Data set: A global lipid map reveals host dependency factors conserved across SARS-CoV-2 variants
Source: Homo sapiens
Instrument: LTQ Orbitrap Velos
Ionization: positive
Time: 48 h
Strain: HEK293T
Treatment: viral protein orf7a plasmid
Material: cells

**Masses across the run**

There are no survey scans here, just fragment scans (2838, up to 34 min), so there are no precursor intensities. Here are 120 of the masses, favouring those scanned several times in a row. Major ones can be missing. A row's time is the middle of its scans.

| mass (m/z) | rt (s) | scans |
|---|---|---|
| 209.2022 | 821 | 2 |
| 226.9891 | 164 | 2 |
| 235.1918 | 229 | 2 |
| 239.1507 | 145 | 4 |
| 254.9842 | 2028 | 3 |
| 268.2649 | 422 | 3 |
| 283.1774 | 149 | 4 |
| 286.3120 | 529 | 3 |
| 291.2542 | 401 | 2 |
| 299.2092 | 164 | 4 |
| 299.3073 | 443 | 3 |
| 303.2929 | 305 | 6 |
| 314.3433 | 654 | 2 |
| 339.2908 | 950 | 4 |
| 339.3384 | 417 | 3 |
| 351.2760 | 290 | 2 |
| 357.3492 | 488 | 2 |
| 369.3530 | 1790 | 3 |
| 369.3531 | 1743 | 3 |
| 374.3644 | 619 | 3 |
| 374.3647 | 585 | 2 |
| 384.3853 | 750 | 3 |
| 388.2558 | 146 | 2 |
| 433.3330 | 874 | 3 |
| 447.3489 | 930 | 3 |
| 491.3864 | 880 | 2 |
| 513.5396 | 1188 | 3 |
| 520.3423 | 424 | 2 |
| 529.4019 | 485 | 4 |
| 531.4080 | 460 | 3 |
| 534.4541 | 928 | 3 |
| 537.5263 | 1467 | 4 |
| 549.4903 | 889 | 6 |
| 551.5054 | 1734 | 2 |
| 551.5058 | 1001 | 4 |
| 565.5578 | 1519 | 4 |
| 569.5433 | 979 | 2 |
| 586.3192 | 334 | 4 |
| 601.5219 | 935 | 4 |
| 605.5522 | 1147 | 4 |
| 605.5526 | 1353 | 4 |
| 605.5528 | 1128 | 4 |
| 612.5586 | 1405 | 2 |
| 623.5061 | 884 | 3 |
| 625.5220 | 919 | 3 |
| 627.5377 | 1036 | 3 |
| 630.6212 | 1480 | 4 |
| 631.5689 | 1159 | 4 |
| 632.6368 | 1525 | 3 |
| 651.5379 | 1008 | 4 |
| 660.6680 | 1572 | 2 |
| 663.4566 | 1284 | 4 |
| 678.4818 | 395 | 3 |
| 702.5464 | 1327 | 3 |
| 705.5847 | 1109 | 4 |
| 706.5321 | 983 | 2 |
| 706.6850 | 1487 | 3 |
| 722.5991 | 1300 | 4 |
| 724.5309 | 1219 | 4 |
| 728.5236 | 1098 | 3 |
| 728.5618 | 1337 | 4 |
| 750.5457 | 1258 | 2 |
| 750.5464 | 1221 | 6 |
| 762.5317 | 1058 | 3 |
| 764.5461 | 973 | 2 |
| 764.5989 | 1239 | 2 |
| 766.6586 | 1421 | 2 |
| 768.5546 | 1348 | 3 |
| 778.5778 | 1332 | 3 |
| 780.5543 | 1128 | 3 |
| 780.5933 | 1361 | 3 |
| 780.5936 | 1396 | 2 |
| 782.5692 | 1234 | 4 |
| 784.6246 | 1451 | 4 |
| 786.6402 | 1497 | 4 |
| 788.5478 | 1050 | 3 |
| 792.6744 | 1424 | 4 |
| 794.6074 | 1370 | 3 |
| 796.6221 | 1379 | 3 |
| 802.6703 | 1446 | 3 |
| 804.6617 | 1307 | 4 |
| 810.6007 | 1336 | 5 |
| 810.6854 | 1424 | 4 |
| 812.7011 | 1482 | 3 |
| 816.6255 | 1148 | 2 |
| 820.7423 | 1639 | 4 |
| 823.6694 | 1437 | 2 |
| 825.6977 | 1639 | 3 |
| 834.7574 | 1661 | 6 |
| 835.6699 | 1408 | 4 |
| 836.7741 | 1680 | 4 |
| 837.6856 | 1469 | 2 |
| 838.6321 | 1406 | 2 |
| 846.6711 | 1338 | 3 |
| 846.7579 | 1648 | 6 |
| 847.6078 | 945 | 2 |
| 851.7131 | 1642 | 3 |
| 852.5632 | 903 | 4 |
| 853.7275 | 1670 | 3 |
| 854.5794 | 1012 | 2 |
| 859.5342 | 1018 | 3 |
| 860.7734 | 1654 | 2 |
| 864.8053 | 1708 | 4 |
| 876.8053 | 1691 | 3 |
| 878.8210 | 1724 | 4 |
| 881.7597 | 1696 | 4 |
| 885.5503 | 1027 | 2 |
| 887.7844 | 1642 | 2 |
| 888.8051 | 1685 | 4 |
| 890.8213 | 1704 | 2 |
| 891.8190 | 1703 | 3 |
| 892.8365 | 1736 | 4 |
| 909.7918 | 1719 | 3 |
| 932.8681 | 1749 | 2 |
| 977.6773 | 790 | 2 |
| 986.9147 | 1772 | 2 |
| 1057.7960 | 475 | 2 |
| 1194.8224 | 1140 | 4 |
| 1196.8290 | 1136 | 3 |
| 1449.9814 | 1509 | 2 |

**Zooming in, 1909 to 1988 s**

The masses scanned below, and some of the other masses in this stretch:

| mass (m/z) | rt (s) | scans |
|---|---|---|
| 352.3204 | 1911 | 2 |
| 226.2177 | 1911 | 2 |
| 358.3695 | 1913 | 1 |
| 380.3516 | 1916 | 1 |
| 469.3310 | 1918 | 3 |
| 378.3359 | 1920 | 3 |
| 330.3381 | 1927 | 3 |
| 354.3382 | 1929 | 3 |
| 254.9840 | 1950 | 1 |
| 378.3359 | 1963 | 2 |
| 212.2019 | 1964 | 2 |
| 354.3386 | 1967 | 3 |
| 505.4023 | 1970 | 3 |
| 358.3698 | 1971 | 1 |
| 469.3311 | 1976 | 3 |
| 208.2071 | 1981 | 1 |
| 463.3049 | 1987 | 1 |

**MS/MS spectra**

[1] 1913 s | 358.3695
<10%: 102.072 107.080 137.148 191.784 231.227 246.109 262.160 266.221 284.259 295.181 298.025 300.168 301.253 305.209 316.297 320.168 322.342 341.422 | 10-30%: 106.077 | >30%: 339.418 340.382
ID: Ion formula C22H48NO2+; adduct and structure open. This scan alone may not settle the call.

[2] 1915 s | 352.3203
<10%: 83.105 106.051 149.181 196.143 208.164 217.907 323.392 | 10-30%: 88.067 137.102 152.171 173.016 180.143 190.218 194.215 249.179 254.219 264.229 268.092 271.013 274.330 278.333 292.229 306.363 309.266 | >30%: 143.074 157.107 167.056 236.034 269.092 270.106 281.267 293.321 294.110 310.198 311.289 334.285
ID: Tentative composition C20H43NNaO2+. This ion alone may not settle the call. Some main peaks are unassigned, so the spectrum may be mixed.

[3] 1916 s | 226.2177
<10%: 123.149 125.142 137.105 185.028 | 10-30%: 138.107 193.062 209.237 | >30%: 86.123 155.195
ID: Ion formula C14H28NO+; adduct and structure open. This scan alone may not settle the call. Some main peaks are unassigned, so the spectrum may be mixed.

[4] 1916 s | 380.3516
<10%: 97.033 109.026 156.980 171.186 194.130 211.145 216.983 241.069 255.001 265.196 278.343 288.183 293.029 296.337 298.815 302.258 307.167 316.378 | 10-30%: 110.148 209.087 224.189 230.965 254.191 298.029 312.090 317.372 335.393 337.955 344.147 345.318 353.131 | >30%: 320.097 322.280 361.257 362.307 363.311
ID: Tentative composition C22H47NNaO2+. This ion alone may not settle the call. Some main peaks are unassigned, so the spectrum may be mixed.

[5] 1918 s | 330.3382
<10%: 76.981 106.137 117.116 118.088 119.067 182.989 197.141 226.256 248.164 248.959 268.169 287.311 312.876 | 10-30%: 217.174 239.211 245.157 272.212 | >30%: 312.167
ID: Tentative composition C20H44NO2+. Some main peaks are unassigned, so the spectrum may be mixed.

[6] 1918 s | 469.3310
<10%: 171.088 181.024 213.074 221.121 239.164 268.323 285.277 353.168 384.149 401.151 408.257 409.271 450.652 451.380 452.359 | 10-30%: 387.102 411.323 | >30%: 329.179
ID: Ion formula C28H46NaO4+; adduct and structure open. This scan alone may not settle the call. Some main peaks are unassigned, so the spectrum may be mixed.

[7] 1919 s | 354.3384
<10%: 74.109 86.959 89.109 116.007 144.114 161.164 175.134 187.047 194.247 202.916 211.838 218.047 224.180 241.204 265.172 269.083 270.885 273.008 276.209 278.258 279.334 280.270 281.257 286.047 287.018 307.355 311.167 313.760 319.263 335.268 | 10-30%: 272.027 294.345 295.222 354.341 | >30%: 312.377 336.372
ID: Tentative composition C22H44NO2+. This scan alone may not settle the call. Some main peaks are unassigned, so the spectrum may be mixed.

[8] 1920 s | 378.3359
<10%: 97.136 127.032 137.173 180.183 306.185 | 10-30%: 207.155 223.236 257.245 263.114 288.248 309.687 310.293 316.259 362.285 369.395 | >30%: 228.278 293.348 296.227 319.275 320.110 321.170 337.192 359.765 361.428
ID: Ion formula C22H45NNaO2+; adduct and structure open. This ion alone may not settle the call. Some main peaks are unassigned, so the spectrum may be mixed.

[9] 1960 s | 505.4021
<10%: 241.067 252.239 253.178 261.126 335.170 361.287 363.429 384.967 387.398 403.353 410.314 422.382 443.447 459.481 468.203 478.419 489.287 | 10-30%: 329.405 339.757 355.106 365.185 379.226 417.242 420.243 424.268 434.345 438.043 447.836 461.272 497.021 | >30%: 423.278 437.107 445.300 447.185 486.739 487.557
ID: Tentative composition C30H53N2O4+. This scan alone may not settle the call. Some main peaks are unassigned, so the spectrum may be mixed.

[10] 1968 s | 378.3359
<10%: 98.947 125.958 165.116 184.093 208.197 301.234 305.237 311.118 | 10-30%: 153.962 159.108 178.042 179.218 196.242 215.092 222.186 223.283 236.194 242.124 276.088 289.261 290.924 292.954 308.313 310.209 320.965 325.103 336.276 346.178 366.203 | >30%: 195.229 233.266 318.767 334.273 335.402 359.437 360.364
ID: Tentative composition C22H45NNaO2+. This ion alone may not settle the call. Some main peaks are unassigned, so the spectrum may be mixed.

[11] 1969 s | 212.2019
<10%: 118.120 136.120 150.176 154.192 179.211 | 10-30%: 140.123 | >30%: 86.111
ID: Tentative composition C13H26NO+. This scan alone may not settle the call. Some main peaks are unassigned, so the spectrum may be mixed.

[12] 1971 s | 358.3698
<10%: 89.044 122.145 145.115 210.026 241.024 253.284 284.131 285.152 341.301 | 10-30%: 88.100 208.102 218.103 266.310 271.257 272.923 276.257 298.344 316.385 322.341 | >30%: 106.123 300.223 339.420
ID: Ion formula C22H48NO2+; adduct and structure open. This scan alone may not settle the call.

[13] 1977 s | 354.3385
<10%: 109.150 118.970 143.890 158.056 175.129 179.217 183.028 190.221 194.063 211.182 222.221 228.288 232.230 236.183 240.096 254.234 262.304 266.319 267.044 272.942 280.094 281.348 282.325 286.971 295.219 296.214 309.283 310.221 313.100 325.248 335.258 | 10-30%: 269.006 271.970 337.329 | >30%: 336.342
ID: Tentative composition C22H44NO2+. This scan alone may not settle the call. Some main peaks are unassigned, so the spectrum may be mixed.

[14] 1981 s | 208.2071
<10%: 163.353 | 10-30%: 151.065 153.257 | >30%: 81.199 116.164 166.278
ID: Tentative composition C14H26N+. This scan alone may not settle the call. Some main peaks are unassigned, so the spectrum may be mixed.

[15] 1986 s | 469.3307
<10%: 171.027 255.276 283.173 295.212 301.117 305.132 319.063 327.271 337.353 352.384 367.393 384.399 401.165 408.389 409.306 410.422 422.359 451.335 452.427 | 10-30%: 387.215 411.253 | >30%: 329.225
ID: Tentative composition C28H46NaO4+. This scan alone may not settle the call.

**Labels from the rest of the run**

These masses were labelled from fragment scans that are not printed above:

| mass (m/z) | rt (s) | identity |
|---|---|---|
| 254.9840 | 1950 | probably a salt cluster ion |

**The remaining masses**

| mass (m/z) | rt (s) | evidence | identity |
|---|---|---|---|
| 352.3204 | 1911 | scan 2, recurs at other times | tentatively C20H43NNaO2+ (the spectrum may be mixed) (perhaps background, or a peak's tail) |
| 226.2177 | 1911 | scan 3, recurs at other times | probably C14H28NO+ (the spectrum may be mixed) (perhaps background, or a peak's tail) |
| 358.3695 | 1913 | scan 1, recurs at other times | probably C22H48NO2+ (perhaps background, or a peak's tail) |
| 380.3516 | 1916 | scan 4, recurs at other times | tentatively C22H47NNaO2+ (the spectrum may be mixed) (perhaps background, or a peak's tail) |
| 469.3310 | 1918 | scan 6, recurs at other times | probably C28H46NaO4+ (the spectrum may be mixed) (perhaps background, or a peak's tail) |
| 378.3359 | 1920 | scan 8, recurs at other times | probably C22H45NNaO2+ (the spectrum may be mixed) (perhaps background, or a peak's tail) |
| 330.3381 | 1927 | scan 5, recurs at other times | tentatively C20H44NO2+ (the spectrum may be mixed) (perhaps background, or a peak's tail) |
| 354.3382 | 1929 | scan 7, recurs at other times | tentatively C22H44NO2+ (the spectrum may be mixed) (perhaps background, or a peak's tail) |
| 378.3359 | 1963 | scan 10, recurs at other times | tentatively C22H45NNaO2+ (the spectrum may be mixed) (perhaps background, or a peak's tail) |
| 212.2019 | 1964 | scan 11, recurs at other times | tentatively C13H26NO+ (the spectrum may be mixed) (perhaps background, or a peak's tail) |
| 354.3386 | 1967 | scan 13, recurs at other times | tentatively C22H44NO2+ (the spectrum may be mixed) (perhaps background, or a peak's tail) |
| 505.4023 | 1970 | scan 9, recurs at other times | tentatively C30H53N2O4+ (the spectrum may be mixed) (perhaps background, or a peak's tail) |
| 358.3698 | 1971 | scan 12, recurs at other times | probably C22H48NO2+ (perhaps background, or a peak's tail) |
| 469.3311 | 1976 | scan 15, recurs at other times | tentatively C28H46NaO4+ (perhaps background, or a peak's tail) |
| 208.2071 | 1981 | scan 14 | tentatively C14H26N+ (the spectrum may be mixed) |
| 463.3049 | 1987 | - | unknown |